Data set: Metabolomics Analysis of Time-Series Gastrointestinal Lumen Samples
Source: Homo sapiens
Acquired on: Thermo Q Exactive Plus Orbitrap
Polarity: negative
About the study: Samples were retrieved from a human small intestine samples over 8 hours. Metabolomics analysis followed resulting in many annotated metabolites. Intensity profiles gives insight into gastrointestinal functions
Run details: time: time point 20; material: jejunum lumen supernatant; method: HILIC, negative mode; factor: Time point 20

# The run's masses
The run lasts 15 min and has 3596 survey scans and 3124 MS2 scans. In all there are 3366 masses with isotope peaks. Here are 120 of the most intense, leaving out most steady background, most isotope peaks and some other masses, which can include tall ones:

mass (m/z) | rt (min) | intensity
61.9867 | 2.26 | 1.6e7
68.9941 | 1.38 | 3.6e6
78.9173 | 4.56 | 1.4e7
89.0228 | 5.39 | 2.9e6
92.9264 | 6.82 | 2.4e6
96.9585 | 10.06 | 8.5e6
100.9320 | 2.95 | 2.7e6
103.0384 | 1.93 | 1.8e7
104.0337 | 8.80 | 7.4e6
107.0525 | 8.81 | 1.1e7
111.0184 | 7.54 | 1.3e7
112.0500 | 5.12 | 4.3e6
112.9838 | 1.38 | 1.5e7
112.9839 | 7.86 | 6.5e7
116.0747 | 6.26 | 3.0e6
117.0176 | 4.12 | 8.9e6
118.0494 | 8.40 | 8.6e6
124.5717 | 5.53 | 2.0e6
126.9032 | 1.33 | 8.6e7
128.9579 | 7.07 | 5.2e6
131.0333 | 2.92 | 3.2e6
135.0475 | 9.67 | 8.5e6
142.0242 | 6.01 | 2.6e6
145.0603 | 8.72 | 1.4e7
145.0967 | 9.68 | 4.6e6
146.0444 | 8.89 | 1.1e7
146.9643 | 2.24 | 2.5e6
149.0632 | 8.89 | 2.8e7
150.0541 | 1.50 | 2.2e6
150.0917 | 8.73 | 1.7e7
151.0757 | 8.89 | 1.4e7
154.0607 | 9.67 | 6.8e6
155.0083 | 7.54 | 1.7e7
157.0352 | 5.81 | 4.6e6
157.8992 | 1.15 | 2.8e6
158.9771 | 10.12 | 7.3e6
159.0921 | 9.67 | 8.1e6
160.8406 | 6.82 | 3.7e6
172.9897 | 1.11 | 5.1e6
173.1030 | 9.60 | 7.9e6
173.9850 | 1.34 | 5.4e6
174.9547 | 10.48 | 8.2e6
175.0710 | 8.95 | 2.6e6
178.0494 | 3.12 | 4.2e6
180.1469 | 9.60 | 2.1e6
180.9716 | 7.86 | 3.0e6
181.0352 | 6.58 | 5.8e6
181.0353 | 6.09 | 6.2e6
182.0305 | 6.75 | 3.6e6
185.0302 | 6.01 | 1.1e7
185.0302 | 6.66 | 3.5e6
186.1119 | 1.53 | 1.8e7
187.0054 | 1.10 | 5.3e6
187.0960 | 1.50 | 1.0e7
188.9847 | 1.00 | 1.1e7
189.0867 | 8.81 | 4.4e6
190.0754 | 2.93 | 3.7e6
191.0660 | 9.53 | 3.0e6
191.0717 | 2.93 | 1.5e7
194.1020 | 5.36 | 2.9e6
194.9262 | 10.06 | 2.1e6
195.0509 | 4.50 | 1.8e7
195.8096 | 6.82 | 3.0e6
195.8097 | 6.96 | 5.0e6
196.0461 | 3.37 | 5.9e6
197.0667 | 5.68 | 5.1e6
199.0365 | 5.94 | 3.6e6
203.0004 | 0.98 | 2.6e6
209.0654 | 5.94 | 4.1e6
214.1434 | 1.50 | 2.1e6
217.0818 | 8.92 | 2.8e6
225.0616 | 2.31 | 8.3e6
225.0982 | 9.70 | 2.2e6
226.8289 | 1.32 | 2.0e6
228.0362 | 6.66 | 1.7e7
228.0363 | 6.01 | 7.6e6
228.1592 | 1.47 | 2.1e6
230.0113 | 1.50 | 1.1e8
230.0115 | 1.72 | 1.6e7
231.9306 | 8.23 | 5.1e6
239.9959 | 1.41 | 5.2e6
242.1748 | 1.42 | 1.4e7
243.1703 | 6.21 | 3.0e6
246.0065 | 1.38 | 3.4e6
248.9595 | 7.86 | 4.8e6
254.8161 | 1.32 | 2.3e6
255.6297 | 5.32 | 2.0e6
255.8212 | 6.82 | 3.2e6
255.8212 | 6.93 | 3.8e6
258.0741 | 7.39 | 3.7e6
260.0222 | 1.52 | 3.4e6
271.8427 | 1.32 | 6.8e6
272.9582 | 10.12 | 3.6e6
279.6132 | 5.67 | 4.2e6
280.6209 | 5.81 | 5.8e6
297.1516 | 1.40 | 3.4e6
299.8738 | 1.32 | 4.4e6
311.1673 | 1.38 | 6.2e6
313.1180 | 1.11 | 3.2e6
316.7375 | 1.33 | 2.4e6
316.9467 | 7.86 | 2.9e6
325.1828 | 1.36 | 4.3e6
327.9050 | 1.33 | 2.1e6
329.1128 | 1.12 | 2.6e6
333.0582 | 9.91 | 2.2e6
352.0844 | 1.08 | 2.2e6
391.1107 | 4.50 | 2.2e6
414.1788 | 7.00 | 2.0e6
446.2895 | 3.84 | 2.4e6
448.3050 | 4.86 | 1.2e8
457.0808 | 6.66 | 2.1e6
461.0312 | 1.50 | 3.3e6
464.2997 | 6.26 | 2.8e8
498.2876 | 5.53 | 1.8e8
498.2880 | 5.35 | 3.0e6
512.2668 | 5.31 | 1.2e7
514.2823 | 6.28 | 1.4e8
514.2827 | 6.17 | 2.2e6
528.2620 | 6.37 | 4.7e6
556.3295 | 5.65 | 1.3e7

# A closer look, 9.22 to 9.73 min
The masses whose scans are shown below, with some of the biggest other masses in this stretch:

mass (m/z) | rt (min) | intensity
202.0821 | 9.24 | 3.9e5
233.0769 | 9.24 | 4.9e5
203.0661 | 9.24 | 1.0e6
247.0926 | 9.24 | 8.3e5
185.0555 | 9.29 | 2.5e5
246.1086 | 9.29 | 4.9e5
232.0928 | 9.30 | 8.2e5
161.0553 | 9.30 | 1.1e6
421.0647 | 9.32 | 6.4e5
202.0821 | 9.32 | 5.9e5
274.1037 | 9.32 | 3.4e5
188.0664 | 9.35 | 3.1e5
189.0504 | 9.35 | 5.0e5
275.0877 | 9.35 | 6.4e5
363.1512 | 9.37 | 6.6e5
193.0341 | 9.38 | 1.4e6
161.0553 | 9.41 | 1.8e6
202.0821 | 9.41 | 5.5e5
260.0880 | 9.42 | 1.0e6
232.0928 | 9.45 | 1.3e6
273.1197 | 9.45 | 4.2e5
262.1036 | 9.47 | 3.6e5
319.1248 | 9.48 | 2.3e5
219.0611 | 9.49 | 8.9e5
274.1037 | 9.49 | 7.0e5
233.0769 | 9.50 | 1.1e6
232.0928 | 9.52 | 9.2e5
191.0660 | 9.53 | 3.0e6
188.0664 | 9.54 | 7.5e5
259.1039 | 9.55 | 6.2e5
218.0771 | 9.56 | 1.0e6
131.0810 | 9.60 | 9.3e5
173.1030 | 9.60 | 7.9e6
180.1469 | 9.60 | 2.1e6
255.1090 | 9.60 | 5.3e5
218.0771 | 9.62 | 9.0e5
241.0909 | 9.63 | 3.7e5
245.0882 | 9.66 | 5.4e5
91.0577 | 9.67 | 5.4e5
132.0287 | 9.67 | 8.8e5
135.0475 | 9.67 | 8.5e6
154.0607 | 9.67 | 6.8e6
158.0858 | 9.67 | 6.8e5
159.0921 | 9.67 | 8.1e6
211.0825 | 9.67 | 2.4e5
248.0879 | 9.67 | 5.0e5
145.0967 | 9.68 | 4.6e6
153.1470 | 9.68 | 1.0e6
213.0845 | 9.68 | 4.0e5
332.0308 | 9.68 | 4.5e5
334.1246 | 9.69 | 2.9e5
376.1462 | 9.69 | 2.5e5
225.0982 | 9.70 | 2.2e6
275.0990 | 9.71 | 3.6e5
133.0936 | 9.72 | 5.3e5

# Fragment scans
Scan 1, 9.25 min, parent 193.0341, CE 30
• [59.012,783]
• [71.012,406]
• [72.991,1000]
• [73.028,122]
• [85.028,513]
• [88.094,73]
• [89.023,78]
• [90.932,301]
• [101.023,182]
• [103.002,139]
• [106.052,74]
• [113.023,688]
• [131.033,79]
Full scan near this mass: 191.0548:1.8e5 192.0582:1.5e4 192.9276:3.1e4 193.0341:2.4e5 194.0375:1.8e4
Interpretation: Ion formula C6H9O7-; adduct and structure open.
Peak assignments: m/z 131.033 C5H7O4- (CH2O3 lost) | m/z 113.023 C5H5O3- (CH4O4 lost) | m/z 103.002 C3H3O4- (C3H6O3 lost) | m/z 101.023 C4H5O3- (C2H4O4 lost) | m/z 89.023 C3H5O3- | m/z 85.028 C4H5O2- | m/z 73.028 C3H5O2- | m/z 72.991 C2HO3- | m/z 71.012 C3H3O2- | m/z 59.012 C2H3O2-

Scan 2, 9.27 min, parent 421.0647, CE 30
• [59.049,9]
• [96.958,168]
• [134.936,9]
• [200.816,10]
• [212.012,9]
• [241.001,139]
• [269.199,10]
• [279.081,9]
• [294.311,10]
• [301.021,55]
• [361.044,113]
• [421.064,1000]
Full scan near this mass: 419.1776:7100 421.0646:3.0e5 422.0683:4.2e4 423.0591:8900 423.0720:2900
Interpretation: Ion formula C12H21O14S-; adduct and structure open.
Peak assignments: m/z 421.064 precursor | m/z 301.021 C8H13O10S- | m/z 241.001 C6H9O8S- | m/z 96.958 HO4S- | m/z 59.049 C3H7O-

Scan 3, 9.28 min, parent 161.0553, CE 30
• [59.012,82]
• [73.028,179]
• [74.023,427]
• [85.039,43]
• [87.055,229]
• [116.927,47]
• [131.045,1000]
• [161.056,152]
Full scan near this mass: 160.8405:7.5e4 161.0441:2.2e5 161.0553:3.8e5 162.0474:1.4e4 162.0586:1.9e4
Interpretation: C5H10N2O4, seen as [M-H]-. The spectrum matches Serylglycine, C(=O)(NCC(=O)O)C(N)CO (MSI level 2). Stereochemistry is not determined.
Peak assignments: m/z 161.056 precursor | m/z 131.045 C4H7N2O3- (CH2O lost) | m/z 87.055 C3H7N2O- (C2H2O3 lost) | m/z 85.039 C3H5N2O- (C2H4O3 lost) | m/z 74.023 C2H4NO2- glycinate

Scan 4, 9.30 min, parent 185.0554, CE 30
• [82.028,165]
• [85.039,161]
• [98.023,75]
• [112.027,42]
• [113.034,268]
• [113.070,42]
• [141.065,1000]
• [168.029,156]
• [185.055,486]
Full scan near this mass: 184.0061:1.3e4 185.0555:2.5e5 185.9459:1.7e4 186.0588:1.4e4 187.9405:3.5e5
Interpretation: Ion formula C7H9N2O4-; adduct and structure open. Class: Carboxylic acids and derivatives. May be an in-source fragment.
Peak assignments: m/z 185.055 precursor | m/z 168.029 C7H6NO4- (NH3 lost) | m/z 141.065 C6H9N2O2- (CO2 lost) | m/z 113.070 C5H9N2O- (C2O3 lost) | m/z 113.034 C4H5N2O2- (C3H4O2 lost) | m/z 98.023 C4H4NO2- (C3H5NO2 lost) | m/z 85.039 C3H5N2O- | m/z 82.028 C4H4NO-

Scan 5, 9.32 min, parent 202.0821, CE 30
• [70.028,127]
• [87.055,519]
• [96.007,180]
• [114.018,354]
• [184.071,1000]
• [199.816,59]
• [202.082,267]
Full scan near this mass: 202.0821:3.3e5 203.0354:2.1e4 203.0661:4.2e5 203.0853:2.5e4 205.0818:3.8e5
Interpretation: Ion formula C7H12N3O4-; adduct and structure open. Class: Carboxylic acids and derivatives.
Peak assignments: m/z 202.082 precursor | m/z 184.071 C7H10N3O3- (H2O lost) | m/z 114.018 C4H4NO3- (C3H8N2O lost) | m/z 96.007 C4H2NO2- | m/z 87.055 C3H7N2O- | m/z 70.028 C3H4NO-

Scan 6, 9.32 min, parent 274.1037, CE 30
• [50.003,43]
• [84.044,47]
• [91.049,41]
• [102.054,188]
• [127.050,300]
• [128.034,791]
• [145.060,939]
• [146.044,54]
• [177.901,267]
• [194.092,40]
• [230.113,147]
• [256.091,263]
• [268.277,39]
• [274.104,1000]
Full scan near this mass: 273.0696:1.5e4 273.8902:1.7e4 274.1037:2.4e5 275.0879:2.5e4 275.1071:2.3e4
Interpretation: Ion formula C10H16N3O6-; adduct and structure open.
Peak assignments: m/z 274.104 precursor | m/z 256.091 C10H14N3O5- (H2O lost) | m/z 230.113 C9H16N3O4- (CO2 lost) | m/z 194.092 C9H12N3O2- (CH4O4 lost) | m/z 146.044 C5H8NO4- | m/z 145.060 C5H9N2O3- | m/z 128.034 C5H6NO3- | m/z 127.050 C5H7N2O2- | m/z 102.054 C4H8NO2- | m/z 84.044 C4H6NO- | m/z 50.003 C3N-

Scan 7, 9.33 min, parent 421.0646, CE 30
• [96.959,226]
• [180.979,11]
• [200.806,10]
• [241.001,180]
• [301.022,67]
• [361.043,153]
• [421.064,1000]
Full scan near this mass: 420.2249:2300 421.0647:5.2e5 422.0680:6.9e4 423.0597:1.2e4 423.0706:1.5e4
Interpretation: Ion formula C12H21O14S-; adduct and structure open.
Peak assignments: m/z 421.064 precursor | m/z 361.043 C10H17O12S- (C2H4O2 lost) | m/z 301.022 C8H13O10S- | m/z 241.001 C6H9O8S- | m/z 180.979 C4H5O6S- | m/z 96.959 HO4S-

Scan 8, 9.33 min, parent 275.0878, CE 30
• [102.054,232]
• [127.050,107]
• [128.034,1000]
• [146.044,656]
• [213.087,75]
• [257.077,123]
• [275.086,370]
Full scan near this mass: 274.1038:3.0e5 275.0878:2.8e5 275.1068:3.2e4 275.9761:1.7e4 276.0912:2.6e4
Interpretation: Ion formula C10H15N2O7-; adduct and structure open.
Peak assignments: m/z 275.086 precursor | m/z 257.077 C10H13N2O6- (H2O lost) | m/z 213.087 C9H13N2O4- (CH2O3 lost) | m/z 146.044 C5H8NO4- | m/z 128.034 C5H6NO3- | m/z 127.050 C5H7N2O2- | m/z 102.054 C4H8NO2-

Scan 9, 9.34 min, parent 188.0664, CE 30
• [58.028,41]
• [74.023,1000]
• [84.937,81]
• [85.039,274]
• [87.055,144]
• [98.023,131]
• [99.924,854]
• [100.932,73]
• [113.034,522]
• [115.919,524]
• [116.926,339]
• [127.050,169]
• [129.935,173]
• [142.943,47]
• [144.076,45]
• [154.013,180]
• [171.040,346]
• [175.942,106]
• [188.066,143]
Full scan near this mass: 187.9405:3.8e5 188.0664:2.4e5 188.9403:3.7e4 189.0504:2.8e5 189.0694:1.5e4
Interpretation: Ion C6H10N3O4-, likely [M-H]- of C6H11N3O4; structure open.
Peak assignments: m/z 188.066 precursor | m/z 171.040 C6H7N2O4- (NH3 lost) | m/z 144.076 C5H10N3O2- (CO2 lost) | m/z 127.050 C5H7N2O2- (CH3NO2 lost) | m/z 113.034 C4H5N2O2- (C2H5NO2 lost) | m/z 98.023 C4H4NO2- (C2H6N2O2 lost) | m/z 87.055 C3H7N2O- | m/z 85.039 C3H5N2O- | m/z 74.023 C2H4NO2- | m/z 58.028 C2H4NO-
Possible structures for C6H11N3O4 [M-H]- (probability): Asn-Gly, NC(=O)CC(N)C(=O)NCC(=O)O 0.45 | Gly-Gly-Gly, NCC(=O)NCC(=O)NCC(=O)O 0.11 | other 0.44

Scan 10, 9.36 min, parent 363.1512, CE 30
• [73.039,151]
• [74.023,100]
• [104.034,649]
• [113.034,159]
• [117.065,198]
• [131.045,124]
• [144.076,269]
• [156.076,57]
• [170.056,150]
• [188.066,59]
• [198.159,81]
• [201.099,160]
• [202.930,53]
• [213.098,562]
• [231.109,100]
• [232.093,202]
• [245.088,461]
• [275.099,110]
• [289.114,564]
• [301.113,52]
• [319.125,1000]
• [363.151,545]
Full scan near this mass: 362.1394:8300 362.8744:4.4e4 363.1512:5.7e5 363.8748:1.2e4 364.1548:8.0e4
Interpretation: Ion formula C13H23N4O8-; adduct and structure open.
Peak assignments: m/z 363.151 precursor | m/z 301.113 C11H17N4O6- (C2H6O2 lost) | m/z 198.159 C10H20N3O- | m/z 188.066 C6H10N3O4- | m/z 170.056 C6H8N3O3- | m/z 156.076 C6H10N3O2- | m/z 144.076 C5H10N3O2- | m/z 131.045 C4H7N2O3- | m/z 117.065 C4H9N2O2- | m/z 113.034 C4H5N2O2- | m/z 104.034 C3H6NO3- | m/z 74.023 C2H4NO2- | m/z 73.039 C2H5N2O-

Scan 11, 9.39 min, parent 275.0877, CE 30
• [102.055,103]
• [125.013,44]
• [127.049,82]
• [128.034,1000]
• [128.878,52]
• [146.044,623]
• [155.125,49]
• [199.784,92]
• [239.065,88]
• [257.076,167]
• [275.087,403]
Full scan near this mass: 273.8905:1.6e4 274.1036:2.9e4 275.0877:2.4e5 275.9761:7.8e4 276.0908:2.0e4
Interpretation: Ion formula C10H15N2O7-; adduct and structure open.
Peak assignments: m/z 275.087 precursor | m/z 257.076 C10H13N2O6- (H2O lost) | m/z 239.065 C10H11N2O5- (2 H2O lost) | m/z 146.044 C5H8NO4- | m/z 128.034 C5H6NO3- | m/z 127.049 C5H7N2O2- | m/z 102.055 C4H8NO2-

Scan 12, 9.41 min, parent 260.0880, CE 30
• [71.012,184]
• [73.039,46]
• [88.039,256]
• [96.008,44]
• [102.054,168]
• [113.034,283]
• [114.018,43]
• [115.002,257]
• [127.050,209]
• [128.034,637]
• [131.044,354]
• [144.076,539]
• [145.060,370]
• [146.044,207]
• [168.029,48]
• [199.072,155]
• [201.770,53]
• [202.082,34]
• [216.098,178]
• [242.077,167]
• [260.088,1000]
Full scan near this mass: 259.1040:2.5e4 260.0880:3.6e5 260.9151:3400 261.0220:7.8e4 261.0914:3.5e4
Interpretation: Ion C9H14N3O6-, likely [M-H]- of C9H15N3O6; structure open.
Peak assignments: m/z 260.088 precursor | m/z 242.077 C9H12N3O5- (H2O lost) | m/z 216.098 C8H14N3O4- (CO2 lost) | m/z 199.072 C8H11N2O4- (CH3NO2 lost) | m/z 168.029 C7H6NO4- (C2H8N2O2 lost) | m/z 146.044 C5H8NO4- | m/z 145.060 C5H9N2O3- | m/z 144.076 C5H10N3O2- | m/z 131.044 C4H7N2O3- | m/z 128.034 C5H6NO3- | m/z 127.050 C5H7N2O2- | m/z 115.002 C4H3O4- | m/z 114.018 C4H4NO3- | m/z 113.034 C4H5N2O2- | m/z 102.054 C4H8NO2- | m/z 96.008 C4H2NO2- | m/z 88.039 C3H6NO2- | m/z 73.039 C2H5N2O- | m/z 71.012 C3H3O2-
Possible structures for C9H15N3O6 [M-H]- (probability): Gly-Gly-Glu, NCC(=O)NCC(=O)NC(CCC(=O)O)C(=O)O 0.06 | Asn-Glu, NC(=O)CC(N)C(=O)NC(CCC(=O)O)C(=O)O 0.04 | other 0.90

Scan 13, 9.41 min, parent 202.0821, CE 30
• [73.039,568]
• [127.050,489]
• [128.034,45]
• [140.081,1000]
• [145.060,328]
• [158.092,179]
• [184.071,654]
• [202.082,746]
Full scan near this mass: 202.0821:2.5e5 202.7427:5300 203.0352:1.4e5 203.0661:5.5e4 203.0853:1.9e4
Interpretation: Neutral formula C7H13N3O4 ([M-H]-); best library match Glycyl-L-glutamine, SMILES N=C(O)CCC(N=C(O)CN)C(=O)O. No standard was run, so an isomer is possible.
Peak assignments: m/z 202.082 precursor | m/z 184.071 C7H10N3O3- (H2O lost) | m/z 158.092 C6H12N3O2- (CO2 lost) | m/z 145.060 C5H9N2O3- from *CC(N=C(O)CN)C(=O)O | m/z 140.081 C6H10N3O- (CH2O3 lost) | m/z 128.034 C5H6NO3- from *C(CCC(=N)O)C(=O)O | m/z 127.050 C5H7N2O2- (C2H5NO2 lost) | m/z 73.039 C2H5N2O-

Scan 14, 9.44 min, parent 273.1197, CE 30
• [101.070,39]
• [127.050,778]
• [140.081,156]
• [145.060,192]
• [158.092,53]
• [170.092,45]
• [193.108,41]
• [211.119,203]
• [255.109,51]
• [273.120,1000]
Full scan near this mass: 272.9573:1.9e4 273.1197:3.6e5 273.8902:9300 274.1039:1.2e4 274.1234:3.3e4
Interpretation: Ion formula C10H17N4O5-; adduct and structure open.
Peak assignments: m/z 273.120 precursor | m/z 255.109 C10H15N4O4- (H2O lost) | m/z 211.119 C9H15N4O2- (CH2O3 lost) | m/z 193.108 C9H13N4O- (CH4O4 lost) | m/z 170.092 C7H12N3O2- | m/z 158.092 C6H12N3O2- | m/z 145.060 C5H9N2O3- | m/z 140.081 C6H10N3O- | m/z 127.050 C5H7N2O2- | m/z 101.070 C4H9N2O-

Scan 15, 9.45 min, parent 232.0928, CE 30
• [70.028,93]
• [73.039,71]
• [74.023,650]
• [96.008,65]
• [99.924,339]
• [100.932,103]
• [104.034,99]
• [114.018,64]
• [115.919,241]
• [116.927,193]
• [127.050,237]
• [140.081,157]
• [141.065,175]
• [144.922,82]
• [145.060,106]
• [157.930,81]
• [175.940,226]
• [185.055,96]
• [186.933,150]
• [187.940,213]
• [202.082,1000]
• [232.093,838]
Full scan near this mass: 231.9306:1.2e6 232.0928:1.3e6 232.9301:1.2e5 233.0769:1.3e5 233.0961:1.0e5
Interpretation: Ion C8H14N3O5-, likely [M-H]- of C8H15N3O5; structure open. Class: Carboxylic acids and derivatives.
Peak assignments: m/z 232.093 precursor | m/z 202.082 C7H12N3O4- (CH2O lost) | m/z 185.055 C7H9N2O4- (CH5NO lost) | m/z 145.060 C5H9N2O3- (C3H5NO2 lost) | m/z 141.065 C6H9N2O2- (C2H5NO3 lost) | m/z 140.081 C6H10N3O- (C2H4O4 lost) | m/z 127.050 C5H7N2O2- | m/z 114.018 C4H4NO3- | m/z 104.034 C3H6NO3- | m/z 96.008 C4H2NO2- | m/z 74.023 C2H4NO2- | m/z 73.039 C2H5N2O- | m/z 70.028 C3H4NO-
Possible structures for C8H15N3O5 [M-H]- (probability): Glutaminyl-serine, NC(=O)CCC(N)C(=O)NC(CO)C(=O)O 0.28 | other 0.72

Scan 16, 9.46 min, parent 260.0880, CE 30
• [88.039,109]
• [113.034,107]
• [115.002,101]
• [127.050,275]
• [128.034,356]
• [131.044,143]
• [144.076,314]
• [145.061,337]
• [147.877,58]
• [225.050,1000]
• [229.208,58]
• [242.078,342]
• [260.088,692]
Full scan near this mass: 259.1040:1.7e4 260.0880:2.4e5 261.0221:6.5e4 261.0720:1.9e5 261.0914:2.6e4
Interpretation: Ion C9H14N3O6-, likely [M-H]- of C9H15N3O6; structure open.
Peak assignments: m/z 260.088 precursor | m/z 225.050 C9H9N2O5- (H2O + NH3 lost) | m/z 145.061 C5H9N2O3- | m/z 144.076 C5H10N3O2- | m/z 131.044 C4H7N2O3- | m/z 128.034 C5H6NO3- | m/z 127.050 C5H7N2O2- | m/z 115.002 C4H3O4- | m/z 113.034 C4H5N2O2- | m/z 88.039 C3H6NO2-
Possible structures for C9H15N3O6 [M-H]- (probability): aspartylglutamine, NC(=O)CCC(NC(=O)C(N)CC(=O)O)C(=O)O 0.07 | Asn-Glu, NC(=O)CC(N)C(=O)NC(CCC(=O)O)C(=O)O 0.04 | other 0.89

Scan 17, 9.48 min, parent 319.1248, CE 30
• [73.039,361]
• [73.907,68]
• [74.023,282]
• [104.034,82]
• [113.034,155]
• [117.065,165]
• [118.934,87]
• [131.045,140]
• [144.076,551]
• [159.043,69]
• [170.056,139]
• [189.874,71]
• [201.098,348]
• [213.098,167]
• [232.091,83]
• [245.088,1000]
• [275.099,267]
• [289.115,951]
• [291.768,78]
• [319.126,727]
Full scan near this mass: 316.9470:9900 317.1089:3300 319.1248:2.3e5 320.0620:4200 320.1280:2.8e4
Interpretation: Formula: undetermined. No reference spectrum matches.

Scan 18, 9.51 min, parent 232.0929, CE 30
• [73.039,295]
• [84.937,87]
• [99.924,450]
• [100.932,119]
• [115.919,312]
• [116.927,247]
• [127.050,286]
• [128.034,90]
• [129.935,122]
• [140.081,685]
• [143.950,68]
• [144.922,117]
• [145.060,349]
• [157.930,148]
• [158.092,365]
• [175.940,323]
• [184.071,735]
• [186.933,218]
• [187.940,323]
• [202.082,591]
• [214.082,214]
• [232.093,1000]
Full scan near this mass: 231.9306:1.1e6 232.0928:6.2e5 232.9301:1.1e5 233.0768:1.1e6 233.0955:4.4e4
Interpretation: Ion C8H14N3O5-, likely [M-H]- of C8H15N3O5; structure open. Class: Carboxylic acids and derivatives.
Peak assignments: m/z 232.093 precursor | m/z 214.082 C8H12N3O4- (H2O lost) | m/z 202.082 C7H12N3O4- (CH2O lost) | m/z 184.071 C7H10N3O3- (CH4O2 lost) | m/z 158.092 C6H12N3O2- (C2H2O3 lost) | m/z 145.060 C5H9N2O3- (C3H5NO2 lost) | m/z 140.081 C6H10N3O- (C2H4O4 lost) | m/z 128.034 C5H6NO3- | m/z 127.050 C5H7N2O2- | m/z 73.039 C2H5N2O-
Possible structures for C8H15N3O5 [M-H]- (probability): Ser-Gln, NC(=O)CCC(NC(=O)C(N)CO)C(=O)O 0.48 | other 0.52

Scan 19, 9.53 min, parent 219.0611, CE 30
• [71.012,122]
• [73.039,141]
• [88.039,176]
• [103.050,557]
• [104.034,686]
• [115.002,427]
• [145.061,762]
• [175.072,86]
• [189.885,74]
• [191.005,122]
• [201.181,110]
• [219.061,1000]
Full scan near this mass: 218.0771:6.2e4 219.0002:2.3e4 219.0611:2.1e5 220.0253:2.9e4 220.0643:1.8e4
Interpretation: Ion formula C7H11N2O6-; adduct and structure open.
Peak assignments: m/z 219.061 precursor | m/z 175.072 C6H11N2O4- (CO2 lost) | m/z 145.061 C5H9N2O3- (C2H2O3 lost) | m/z 115.002 C4H3O4- | m/z 104.034 C3H6NO3- | m/z 103.050 C3H7N2O2- | m/z 88.039 C3H6NO2- | m/z 73.039 C2H5N2O- | m/z 71.012 C3H3O2-

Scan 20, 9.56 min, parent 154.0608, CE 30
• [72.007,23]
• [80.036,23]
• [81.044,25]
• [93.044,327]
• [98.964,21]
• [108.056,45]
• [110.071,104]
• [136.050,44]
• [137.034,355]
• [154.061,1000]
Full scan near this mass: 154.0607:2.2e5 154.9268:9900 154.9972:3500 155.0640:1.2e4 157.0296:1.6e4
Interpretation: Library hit: histidine; C6H9N3O2; [M-H]-; NC(Cc1c[nH]cn1)C(=O)O.
Peak assignments: m/z 154.061 precursor | m/z 137.034 C6H5N2O2- (NH3 lost) | m/z 136.050 C6H6N3O- (H2O lost) | m/z 110.071 C5H8N3- (CO2 lost) | m/z 108.056 C5H6N3- (CH2O2 lost) | m/z 93.044 C5H5N2- (CH3NO2 lost) | m/z 81.044 C4H5N2- from *Cc1c[nH]cn1 | m/z 72.007 C2H2NO2- (C4H6N2 lost)

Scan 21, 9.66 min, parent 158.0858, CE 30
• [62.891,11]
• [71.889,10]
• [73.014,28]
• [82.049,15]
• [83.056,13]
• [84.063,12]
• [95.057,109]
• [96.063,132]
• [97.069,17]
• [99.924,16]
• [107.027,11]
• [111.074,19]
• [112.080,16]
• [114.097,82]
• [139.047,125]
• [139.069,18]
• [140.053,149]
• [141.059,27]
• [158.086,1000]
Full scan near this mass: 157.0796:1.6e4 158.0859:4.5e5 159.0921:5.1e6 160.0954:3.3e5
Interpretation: Mass differences fit CO2 to 114.097, CH2O2 to 112.080. Formula: undetermined. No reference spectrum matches.

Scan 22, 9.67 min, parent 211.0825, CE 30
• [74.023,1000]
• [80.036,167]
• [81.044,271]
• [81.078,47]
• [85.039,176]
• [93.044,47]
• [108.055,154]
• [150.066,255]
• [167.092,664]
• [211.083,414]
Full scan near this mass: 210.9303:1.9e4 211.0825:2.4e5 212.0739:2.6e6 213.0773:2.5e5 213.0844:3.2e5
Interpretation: Tentatively Histidylglycine, NC(Cc1c[nH]cn1)C(=O)NCC(=O)O or a related isomer (C8H12N4O3, [M-H]-).
Peak assignments: m/z 211.083 precursor | m/z 167.092 C7H11N4O- (CO2 lost) | m/z 150.066 C7H8N3O- (CH3NO2 lost) | m/z 108.055 C5H6N3- | m/z 93.044 C5H5N2- | m/z 85.039 C3H5N2O- | m/z 81.044 C4H5N2- | m/z 74.023 C2H4NO2-

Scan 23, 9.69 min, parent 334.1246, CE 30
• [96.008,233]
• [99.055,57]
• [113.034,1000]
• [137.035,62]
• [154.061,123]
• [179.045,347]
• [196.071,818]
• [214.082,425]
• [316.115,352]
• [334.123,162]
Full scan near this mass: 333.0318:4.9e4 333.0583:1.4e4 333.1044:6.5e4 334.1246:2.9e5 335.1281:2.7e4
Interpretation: [M-H]- of C12H21N3O8; best candidate, uncertain: Aspartylglycosamine, CC(=O)NC1C(NC(=O)CC(N)C(=O)O)OC(CO)C(O)C1O.
Peak assignments: m/z 334.123 precursor | m/z 214.082 C8H12N3O4- | m/z 196.071 C8H10N3O3- | m/z 179.045 C8H7N2O3- | m/z 154.061 C6H8N3O2- | m/z 137.035 C6H5N2O2- | m/z 113.034 C4H5N2O2- | m/z 99.055 C4H7N2O- | m/z 96.008 C4H2NO2-
Possible structures for C12H21N3O8 [M-H]- (probability): Aspartylglycosamine, CC(=O)NC1C(NC(=O)CC(N)C(=O)O)OC(CO)C(O)C1O 0.54 | CC(=O)NC1C(O)C(O)C(CO)OC1C(C(N)=O)C(N)C(=O)O 0.10 | CC(=O)C1(NC(=O)CC(N)C(=O)O)OC(CO)C(O)C(O)C1N 0.08 | other 0.28

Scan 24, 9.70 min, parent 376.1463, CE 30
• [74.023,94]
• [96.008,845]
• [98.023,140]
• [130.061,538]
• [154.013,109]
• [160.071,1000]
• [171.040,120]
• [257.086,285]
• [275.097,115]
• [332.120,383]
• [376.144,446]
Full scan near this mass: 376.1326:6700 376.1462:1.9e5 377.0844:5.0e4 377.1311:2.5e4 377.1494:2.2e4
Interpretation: Ion formula probably C13H22N5O8-. This ion alone may not settle the call.
Peak assignments: m/z 376.144 precursor | m/z 275.097 C9H15N4O6- | m/z 257.086 C9H13N4O5- | m/z 171.040 C6H7N2O4- | m/z 160.071 C5H10N3O3- | m/z 154.013 C6H4NO4- | m/z 130.061 C4H8N3O2- | m/z 98.023 C4H4NO2- | m/z 96.008 C4H2NO2-

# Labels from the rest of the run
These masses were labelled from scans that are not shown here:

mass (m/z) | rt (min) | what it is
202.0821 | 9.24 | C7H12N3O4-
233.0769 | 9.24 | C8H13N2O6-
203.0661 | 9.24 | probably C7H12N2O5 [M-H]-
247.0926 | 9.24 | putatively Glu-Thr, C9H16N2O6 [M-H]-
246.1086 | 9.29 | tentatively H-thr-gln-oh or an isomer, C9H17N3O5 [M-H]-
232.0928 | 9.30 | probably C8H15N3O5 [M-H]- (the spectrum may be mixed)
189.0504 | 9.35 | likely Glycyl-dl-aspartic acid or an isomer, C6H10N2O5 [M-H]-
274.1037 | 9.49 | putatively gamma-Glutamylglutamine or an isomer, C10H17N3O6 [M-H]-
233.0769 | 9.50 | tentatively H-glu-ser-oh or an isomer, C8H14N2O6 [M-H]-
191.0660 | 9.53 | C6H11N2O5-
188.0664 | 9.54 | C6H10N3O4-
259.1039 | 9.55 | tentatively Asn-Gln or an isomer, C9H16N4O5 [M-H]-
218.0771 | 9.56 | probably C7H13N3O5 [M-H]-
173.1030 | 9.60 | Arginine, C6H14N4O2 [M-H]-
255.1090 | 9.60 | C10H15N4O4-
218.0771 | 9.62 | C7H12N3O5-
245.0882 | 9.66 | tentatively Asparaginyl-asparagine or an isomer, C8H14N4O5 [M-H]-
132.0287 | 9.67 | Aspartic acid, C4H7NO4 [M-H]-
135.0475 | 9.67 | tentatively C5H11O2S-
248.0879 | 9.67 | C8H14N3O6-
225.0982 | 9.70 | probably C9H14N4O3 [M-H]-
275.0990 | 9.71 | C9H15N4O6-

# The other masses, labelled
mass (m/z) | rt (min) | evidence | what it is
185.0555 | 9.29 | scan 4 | C7H9N2O4-
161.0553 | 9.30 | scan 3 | putatively Serylglycine, C5H10N2O4 [M-H]-
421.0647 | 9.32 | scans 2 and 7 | C12H21O14S-
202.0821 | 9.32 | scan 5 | C7H12N3O4-
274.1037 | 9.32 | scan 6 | C10H16N3O6-
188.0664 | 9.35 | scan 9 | probably C6H11N3O4 [M-H]-
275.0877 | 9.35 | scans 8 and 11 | C10H15N2O7-
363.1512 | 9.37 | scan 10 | C13H23N4O8-
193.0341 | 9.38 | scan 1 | C6H9O7-
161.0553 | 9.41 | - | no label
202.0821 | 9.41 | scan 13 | putatively Glycyl-L-glutamine, C7H13N3O4 [M-H]-
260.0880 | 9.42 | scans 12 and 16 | probably C9H15N3O6 [M-H]-
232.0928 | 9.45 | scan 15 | probably C8H15N3O5 [M-H]-
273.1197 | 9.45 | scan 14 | C10H17N4O5-
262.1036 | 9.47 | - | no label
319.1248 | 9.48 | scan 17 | no label
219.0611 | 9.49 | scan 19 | C7H11N2O6-
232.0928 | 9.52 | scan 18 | probably C8H15N3O5 [M-H]-
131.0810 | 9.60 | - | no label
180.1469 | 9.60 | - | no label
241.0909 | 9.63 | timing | probably [M-H+HCOONa]- of the molecule that gives 173.1030 (Arginine)
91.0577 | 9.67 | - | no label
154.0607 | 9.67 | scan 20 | putatively histidine, C6H9N3O2 [M-H]-
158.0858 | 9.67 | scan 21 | no label
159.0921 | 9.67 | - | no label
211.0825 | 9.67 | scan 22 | tentatively Histidylglycine or an isomer, C8H12N4O3 [M-H]-
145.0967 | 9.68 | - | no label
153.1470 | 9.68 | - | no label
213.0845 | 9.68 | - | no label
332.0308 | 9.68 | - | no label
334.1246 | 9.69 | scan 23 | tentatively Aspartylglycosamine, C12H21N3O8 [M-H]-
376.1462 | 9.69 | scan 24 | tentatively C13H22N5O8-
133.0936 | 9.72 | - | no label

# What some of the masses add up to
- At 9.60 min, 2 masses probably come from one molecule, Arginine (C6H14N4O2): 173.1030 [M-H]- and 241.0909 [M-H+HCOONa]-.